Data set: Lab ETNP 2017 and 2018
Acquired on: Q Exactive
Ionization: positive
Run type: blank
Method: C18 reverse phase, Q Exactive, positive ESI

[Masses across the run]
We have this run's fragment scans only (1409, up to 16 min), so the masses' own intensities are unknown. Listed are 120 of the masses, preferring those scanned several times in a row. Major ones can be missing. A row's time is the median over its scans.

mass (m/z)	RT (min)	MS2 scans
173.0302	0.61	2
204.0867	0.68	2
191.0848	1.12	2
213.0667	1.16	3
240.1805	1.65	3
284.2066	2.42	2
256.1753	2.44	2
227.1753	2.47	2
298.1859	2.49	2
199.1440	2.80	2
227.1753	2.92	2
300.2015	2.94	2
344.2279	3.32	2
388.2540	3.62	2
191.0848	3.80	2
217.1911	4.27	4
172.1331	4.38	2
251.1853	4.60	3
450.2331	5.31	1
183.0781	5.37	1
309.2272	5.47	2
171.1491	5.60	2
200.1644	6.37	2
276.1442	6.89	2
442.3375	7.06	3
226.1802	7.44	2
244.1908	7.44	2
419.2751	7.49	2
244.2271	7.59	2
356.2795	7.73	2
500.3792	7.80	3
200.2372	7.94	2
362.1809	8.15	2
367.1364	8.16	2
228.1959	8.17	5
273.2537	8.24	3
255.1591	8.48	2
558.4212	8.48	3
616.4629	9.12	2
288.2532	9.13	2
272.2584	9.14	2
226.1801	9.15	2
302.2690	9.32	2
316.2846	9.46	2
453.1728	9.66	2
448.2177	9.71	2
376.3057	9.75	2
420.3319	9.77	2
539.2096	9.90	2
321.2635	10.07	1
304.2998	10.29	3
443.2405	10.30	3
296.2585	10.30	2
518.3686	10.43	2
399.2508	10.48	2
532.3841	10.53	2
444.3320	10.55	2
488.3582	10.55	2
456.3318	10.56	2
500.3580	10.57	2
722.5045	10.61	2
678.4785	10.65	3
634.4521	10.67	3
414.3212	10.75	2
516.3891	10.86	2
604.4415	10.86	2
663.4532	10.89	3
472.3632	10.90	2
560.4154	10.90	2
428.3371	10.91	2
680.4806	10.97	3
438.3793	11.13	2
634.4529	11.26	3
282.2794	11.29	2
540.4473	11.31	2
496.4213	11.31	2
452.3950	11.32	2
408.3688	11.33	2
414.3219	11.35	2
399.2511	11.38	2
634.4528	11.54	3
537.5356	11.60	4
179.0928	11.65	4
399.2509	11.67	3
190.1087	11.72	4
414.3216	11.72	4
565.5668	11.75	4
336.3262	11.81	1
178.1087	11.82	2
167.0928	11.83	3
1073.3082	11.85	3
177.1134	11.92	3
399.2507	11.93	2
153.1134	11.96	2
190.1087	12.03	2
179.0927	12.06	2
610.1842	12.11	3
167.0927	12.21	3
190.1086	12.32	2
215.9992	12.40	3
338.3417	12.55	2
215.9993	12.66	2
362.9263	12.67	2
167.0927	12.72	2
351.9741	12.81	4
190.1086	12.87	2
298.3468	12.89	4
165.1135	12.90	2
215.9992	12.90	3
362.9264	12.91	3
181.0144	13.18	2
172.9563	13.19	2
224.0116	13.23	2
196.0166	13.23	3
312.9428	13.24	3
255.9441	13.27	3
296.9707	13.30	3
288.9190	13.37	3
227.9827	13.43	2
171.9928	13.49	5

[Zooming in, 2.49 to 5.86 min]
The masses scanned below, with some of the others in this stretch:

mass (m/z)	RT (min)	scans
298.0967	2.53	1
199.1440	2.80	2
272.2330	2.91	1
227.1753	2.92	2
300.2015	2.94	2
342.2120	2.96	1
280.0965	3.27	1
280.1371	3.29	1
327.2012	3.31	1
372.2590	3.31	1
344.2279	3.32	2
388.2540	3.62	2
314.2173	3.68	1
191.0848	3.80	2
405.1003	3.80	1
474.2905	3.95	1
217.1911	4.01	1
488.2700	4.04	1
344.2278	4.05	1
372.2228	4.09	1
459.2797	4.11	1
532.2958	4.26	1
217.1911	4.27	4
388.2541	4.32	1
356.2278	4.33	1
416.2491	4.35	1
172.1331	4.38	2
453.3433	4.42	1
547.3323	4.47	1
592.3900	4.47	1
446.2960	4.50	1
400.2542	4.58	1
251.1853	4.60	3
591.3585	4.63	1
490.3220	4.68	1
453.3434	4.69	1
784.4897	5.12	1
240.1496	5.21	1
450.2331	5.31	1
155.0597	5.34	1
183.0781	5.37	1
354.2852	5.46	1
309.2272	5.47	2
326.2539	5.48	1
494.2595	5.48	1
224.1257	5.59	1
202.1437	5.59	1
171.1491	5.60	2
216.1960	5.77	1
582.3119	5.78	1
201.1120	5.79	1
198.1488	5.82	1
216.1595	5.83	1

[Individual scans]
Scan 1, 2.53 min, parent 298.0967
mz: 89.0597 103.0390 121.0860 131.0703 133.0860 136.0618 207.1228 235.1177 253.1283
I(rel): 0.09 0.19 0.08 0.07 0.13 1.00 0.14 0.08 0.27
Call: Peaks explained: 136.0618 C5H6N5+, 131.0703 C6H11O3+, 121.0860 C5H13O3+, 103.0390 C4H7O3+. [M+H]+ of C11H15N5O3S; a weak lead is 5'-methylthioadenosine, CSCC1OC(n2cnc3c(N)ncnc32)C(O)C1O or something close to it. Class: 5'-deoxyribonucleosides.
Ranked candidates for C11H15N5O3S [M+H]+:
  5'-methylthioadenosine, CSCC1OC(n2cnc3c(N)ncnc32)C(O)C1O, p=29%
  CSC1C(O)C(CO)OC1n1cnc2c(N)ncnc21, p=3%
  CC1(n2cnc3c(N)ncnc32)OC(CO)C(O)C1S, p=3%
  other, p=65%

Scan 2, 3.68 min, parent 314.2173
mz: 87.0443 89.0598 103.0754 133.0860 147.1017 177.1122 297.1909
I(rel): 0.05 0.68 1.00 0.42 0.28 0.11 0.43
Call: Losses from the precursor: NH3 to 297.1909. Assigned ions: 297.1909 C13H29O7+, 103.0754 C5H11O2+, 89.0598 C4H9O2+. Likely hexaethylene glycol monomethyl ether, COCCOCCOCCOCCOCCOCCO (C13H28O7, [M+NH4]+). Class: Organooxygen compounds.
Ranked candidates for C13H28O7 [M+NH4]+:
  hexaethylene glycol monomethyl ether, COCCOCCOCCOCCOCCOCCO, p=80%
  other, p=20%

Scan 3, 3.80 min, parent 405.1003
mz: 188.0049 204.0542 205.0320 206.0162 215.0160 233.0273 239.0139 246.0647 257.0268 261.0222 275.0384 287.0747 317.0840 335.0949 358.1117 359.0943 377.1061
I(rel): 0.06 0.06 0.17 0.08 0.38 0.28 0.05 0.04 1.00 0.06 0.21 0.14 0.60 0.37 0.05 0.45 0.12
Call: Losses from the precursor: CO to 377.1061, CH2O2 to 359.0943. No confident formula. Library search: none.

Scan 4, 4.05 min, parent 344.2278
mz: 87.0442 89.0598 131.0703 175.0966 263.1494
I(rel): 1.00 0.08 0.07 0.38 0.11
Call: Fragments: 175.0966 C8H15O4+, 87.0442 C4H7O2+. [M+NH4]+ of C14H30O8; a weak lead is heptaethylene glycol, OCCOCCOCCOCCOCCOCCOCCO or something close to it.
Ranked candidates for C14H30O8 [M+NH4]+:
  heptaethylene glycol, OCCOCCOCCOCCOCCOCCOCCO, p=34%
  other, p=66%

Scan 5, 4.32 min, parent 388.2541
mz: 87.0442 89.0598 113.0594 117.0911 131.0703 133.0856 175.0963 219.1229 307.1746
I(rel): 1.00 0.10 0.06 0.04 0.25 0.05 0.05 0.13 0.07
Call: Peaks explained: 307.1746 C14H27O7+, 133.0856 C6H13O3+, 131.0703 C6H11O3+, 113.0594 C6H9O2+, 89.0598 C4H9O2+, 87.0442 C4H7O2+. [M+NH4]+ of C16H34O9; best candidate, uncertain: Octaethylene glycol, OCCOCCOCCOCCOCCOCCOCCOCCO. Class: Organooxygen compounds.
Ranked candidates for C16H34O9 [M+NH4]+:
  Octaethylene glycol, OCCOCCOCCOCCOCCOCCOCCOCCO, p=66%
  other, p=34%

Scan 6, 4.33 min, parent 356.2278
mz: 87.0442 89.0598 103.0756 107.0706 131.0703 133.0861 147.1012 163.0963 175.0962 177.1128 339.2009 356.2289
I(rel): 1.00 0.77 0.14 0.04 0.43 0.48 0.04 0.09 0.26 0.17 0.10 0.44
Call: Assigned product ions: 133.0861 C6H13O3+, 131.0703 C6H11O3+, 89.0598 C4H9O2+, 87.0442 C4H7O2+. Likely formula C15H30O8 ([M+NH4]+, ion C15H34NO8+).
Ranked candidates for C15H30O8 [M+NH4]+:
  COCCOCCOCCOCCOCCOCCC(=O)OC, p=40%
  COCCOCCOCCOCCOCCOCCOCC=O, p=4%
  other, p=56%

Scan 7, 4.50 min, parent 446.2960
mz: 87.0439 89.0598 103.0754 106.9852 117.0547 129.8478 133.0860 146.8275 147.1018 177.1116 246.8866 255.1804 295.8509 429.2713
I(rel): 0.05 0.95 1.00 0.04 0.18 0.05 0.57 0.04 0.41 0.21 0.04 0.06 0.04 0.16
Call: Assigned ions: 147.1018 C7H15O3+, 133.0860 C6H13O3+, 103.0754 C5H11O2+, 89.0598 C4H9O2+. Likely formula C19H40O10 ([M+NH4]+, ion C19H44NO10+). Class: Organooxygen compounds.
Ranked candidates for C19H40O10 [M+NH4]+:
  nonaethylene glycol monomethyl ether, COCCOCCOCCOCCOCCOCCOCCOCCOCCO, p=50%
  other, p=50%

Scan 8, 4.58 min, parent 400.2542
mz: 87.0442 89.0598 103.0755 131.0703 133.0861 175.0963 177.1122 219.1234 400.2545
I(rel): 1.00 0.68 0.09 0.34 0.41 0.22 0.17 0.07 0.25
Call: Peaks explained: 133.0861 C6H13O3+, 89.0598 C4H9O2+, 87.0442 C4H7O2+. Likely formula C17H34O9 ([M+NH4]+, ion C17H38NO9+).

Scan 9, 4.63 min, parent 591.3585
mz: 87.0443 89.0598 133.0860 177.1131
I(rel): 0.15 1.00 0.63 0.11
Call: Fragment formulas: 133.0860 C6H13O3+, 89.0598 C4H9O2+, 87.0443 C4H7O2+. HO-PEG13-OH, OCCOCCOCCOCCOCCOCCOCCOCCOCCOCCOCCOCCOCCO; C26H54O14, [M+H]+. No standard was run. Class: Organooxygen compounds.
Ranked candidates for C26H54O14 [M+H]+:
  HO-PEG13-OH, OCCOCCOCCOCCOCCOCCOCCOCCOCCOCCOCCOCCOCCO, p=96%
  other, p=4%

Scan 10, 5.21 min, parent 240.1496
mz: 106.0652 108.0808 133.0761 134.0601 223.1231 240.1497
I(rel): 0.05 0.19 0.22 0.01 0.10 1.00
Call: Fragment formulas: 133.0761 C8H9N2+, 108.0808 C7H10N+. C15H17N3, seen as [M+H]+. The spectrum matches Ditolylguanidine, Cc1ccccc1NC(=N)Nc1ccccc1C (MSI level 2). Class: Benzenoids / Benzene and substituted derivatives.

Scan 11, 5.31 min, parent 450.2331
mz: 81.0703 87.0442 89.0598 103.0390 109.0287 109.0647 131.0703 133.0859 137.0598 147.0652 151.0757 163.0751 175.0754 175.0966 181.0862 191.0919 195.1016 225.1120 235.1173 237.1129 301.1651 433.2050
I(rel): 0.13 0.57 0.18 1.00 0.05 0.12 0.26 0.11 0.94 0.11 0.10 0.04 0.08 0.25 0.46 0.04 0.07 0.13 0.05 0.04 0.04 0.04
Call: Tentative composition C20H36NO10+. This ion alone may not settle the call.

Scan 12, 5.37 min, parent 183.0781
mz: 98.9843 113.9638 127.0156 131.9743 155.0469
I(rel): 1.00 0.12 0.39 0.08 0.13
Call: Fragments: 155.0469 C4H12O4P+, 127.0156 C2H8O4P+, 98.9843 H4O4P+. Triethyl phosphate, CCOP(=O)(OCC)OCC; C6H15O4P, [M+H]+. No standard was run. Class: Organic phosphoric acids and derivatives.
Ranked candidates for C6H15O4P [M+H]+:
  Triethyl phosphate, CCOP(=O)(OCC)OCC, p=97%
  other, p=3%

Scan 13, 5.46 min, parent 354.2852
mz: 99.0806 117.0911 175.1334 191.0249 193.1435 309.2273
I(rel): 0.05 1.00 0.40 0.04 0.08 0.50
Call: Likely formula C17H36O6 ([M+NH4]+, ion C17H40NO6+). Class: Organooxygen compounds.
Ranked candidates for C17H36O6 [M+NH4]+:
  CCOCC(C)OCC(C)OCC(C)OCC(C)OCC(C)O, p=43%
  CCOC(C)COC(C)COC(C)COC(C)COC(C)CO, p=11%
  CCOCCCOCCCOCCCOCCCOCCCO (in silico), p=3%
  other, p=43%

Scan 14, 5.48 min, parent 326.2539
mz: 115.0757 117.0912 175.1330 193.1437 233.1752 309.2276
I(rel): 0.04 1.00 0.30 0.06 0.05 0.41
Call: Losses from the precursor: NH3 to 309.2276. Assigned ions: 309.2276 C15H33O6+, 175.1330 C9H19O3+, 117.0912 C6H13O2+. [M+NH4]+ of C15H32O6; a weak lead is PPG (5), CC(O)COC(C)COC(C)COC(C)COC(C)CO or something close to it. Class: Organooxygen compounds.
Ranked candidates for C15H32O6 [M+NH4]+:
  PPG (5), CC(O)COC(C)COC(C)COC(C)COC(C)CO, p=33%
  OCCCOCCCOCCCOCCCOCCCO, p=22%
  CC(O)COCC(C)OCC(C)OCC(C)OCC(C)O (in silico), p=6%
  CC(O)COC(C)COCC(C)OCC(C)OCC(C)O, p=4%
  CC(O)COCC(C)OC(C)COCC(C)OC(C)CO, p=3%
  other, p=32%

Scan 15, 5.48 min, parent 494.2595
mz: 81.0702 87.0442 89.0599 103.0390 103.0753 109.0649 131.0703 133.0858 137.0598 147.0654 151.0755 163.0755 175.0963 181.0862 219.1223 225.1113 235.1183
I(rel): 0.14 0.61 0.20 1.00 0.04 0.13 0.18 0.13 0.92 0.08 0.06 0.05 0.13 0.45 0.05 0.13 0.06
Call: Assigned ions: 181.0862 C10H13O3+, 137.0598 C8H9O2+, 103.0390 C4H7O3+, 87.0442 C4H7O2+. Likely formula C22H36O11 ([M+NH4]+, ion C22H40NO11+).
Ranked candidates for C22H36O11 [M+NH4]+:
  O=C(O)COCCOCCOCCOCCOCCOCCOCCOc1ccc(O)cc1 (in silico), p=12%
  other, p=88%

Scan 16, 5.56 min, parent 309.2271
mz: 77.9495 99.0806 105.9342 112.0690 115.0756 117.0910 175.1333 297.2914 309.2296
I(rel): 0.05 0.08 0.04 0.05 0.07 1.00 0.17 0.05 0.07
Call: Appears at about the same time as scan 14, and together they fit one molecule, C15H32O6, as [M+NH4]+ there and [M+H]+ here. That would make the ion C15H33O6+.
Ranked candidates for C15H32O6 [M+H]+:
  PPG (5), CC(O)COC(C)COC(C)COC(C)COC(C)CO, p=20%
  OCCCOCCCOCCCOCCCOCCCO, p=10%
  CC(O)COCC(C)OC(C)COCC(C)OC(C)CO, p=8%
  CC(O)COC(C)COCC(C)OCC(C)OCC(C)O, p=5%
  CC(O)COCC(C)OCC(C)OCC(C)OCC(C)O (in silico), p=3%
  other, p=54%

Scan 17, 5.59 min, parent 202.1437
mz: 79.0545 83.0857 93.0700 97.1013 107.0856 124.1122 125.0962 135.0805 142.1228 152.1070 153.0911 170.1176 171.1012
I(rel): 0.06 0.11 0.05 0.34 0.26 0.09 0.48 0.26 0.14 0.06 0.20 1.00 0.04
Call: Assigned product ions: 170.1176 C9H16NO2+, 135.0805 C9H11O+, 125.0962 C8H13O+, 97.1013 C7H13+. Ion formula C10H20NO3+; adduct and structure open. Class: Fatty Acyls.

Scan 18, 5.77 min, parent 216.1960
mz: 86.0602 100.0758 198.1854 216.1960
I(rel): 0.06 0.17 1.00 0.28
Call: Fragments: 198.1854 C12H24NO+, 100.0758 C5H10NO+. Likely formula C12H25NO2 ([M+H]+, ion C12H26NO2+).

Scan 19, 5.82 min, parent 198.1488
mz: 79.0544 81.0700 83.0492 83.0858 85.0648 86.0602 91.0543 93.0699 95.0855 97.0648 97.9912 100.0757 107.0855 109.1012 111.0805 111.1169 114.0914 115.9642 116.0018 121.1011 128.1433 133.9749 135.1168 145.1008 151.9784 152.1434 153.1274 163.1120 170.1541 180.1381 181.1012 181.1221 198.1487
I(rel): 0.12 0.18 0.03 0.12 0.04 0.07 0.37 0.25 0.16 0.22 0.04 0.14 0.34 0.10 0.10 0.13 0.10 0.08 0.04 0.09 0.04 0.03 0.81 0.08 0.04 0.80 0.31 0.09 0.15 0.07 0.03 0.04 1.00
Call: Ion formula C11H20NO2+; adduct and structure open.

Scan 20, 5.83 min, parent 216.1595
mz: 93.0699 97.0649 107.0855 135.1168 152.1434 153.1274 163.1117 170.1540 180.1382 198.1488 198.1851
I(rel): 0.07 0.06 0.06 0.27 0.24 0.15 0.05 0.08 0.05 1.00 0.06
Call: Peaks explained: 198.1488 C11H20NO2+, 170.1540 C10H20NO+, 153.1274 C10H17O+, 152.1434 C10H18N+, 135.1168 C10H15+, 93.0699 C7H9+. Level 3: related to the [M+H]+ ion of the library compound, CCCC(C)CC(CN)CC(=O)O, with +CO (+27.9949 Da). That gives C11H21NO3 ([M+H]+). The link is tentative.

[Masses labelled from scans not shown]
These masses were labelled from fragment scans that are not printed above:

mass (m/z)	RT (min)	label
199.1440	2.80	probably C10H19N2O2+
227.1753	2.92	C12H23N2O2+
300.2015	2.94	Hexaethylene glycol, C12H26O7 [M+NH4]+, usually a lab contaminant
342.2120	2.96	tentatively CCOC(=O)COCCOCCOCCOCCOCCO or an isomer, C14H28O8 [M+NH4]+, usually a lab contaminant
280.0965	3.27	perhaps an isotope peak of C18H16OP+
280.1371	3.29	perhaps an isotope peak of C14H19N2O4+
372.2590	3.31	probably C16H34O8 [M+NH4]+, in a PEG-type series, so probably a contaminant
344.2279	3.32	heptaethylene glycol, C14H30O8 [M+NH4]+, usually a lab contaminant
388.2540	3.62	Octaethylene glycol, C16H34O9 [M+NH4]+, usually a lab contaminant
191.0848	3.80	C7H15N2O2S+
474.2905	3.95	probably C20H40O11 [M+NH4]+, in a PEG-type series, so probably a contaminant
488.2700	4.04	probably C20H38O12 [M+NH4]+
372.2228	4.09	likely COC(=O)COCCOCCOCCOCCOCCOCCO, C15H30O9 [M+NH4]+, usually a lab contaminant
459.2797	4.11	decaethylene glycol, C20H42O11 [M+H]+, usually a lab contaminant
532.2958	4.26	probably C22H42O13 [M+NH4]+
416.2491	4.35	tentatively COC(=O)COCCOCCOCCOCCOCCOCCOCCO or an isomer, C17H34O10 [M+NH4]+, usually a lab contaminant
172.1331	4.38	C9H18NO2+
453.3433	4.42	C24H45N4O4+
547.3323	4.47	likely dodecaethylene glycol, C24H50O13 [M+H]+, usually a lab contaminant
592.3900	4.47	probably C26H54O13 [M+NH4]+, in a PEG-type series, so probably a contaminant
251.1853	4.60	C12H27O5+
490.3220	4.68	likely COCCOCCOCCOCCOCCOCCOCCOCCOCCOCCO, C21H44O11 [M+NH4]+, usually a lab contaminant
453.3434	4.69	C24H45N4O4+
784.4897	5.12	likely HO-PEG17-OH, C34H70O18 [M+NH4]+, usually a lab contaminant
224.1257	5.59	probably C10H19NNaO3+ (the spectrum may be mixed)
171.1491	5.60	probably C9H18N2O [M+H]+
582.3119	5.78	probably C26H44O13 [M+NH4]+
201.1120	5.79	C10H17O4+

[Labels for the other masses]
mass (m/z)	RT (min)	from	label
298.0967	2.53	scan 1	tentatively 5'-methylthioadenosine or an isomer, C11H15N5O3S [M+H]+
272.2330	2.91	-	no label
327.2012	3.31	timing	probably [M+H]+ of the molecule that gives 344.2279 (heptaethylene glycol), usually a lab contaminant
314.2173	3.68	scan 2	likely hexaethylene glycol monomethyl ether, C13H28O7 [M+NH4]+, usually a lab contaminant
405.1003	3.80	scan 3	no label
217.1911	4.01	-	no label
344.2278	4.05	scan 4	tentatively heptaethylene glycol or an isomer, C14H30O8 [M+NH4]+, usually a lab contaminant
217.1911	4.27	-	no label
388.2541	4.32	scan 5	tentatively Octaethylene glycol, C16H34O9 [M+NH4]+, usually a lab contaminant
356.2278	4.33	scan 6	probably C15H30O8 [M+NH4]+
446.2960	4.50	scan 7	probably C19H40O10 [M+NH4]+, in a PEG-type series, so probably a contaminant
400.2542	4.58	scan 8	probably C17H34O9 [M+NH4]+
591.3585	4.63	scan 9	HO-PEG13-OH, C26H54O14 [M+H]+, usually a lab contaminant
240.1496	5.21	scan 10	putatively Ditolylguanidine, C15H17N3 [M+H]+, usually a lab contaminant
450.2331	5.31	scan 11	tentatively C20H36NO10+
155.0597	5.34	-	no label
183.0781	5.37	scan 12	Triethyl phosphate, C6H15O4P [M+H]+, usually a lab contaminant
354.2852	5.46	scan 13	probably C17H36O6 [M+NH4]+
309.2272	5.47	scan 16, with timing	probably [M+H]+ of the molecule that gives 326.2539 (tentatively PPG (5) or an isomer), usually a lab contaminant
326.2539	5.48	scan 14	tentatively PPG (5) or an isomer, C15H32O6 [M+NH4]+, usually a lab contaminant
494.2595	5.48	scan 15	probably C22H36O11 [M+NH4]+
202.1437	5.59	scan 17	C10H20NO3+
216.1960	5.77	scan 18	probably C12H25NO2 [M+H]+
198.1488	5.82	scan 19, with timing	probably [M+H-H2O]+ of the molecule that gives 216.1595 (C11H21NO3)
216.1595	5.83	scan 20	probably C11H21NO3 [M+H]+

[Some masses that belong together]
- At 3.32 min, 2 masses probably come from one molecule, heptaethylene glycol (C14H30O8), usually a lab contaminant: 344.2279 [M+NH4]+ and 327.2012 [M+H]+.
- At 5.48 min, 2 masses probably come from one molecule, tentatively PPG (5) or an isomer (C15H32O6), usually a lab contaminant: 326.2539 [M+NH4]+ and 309.2272 [M+H]+.
- At 5.83 min, 2 masses probably come from one molecule, C11H21NO3: 216.1595 [M+H]+ and 198.1488 [M+H-H2O]+.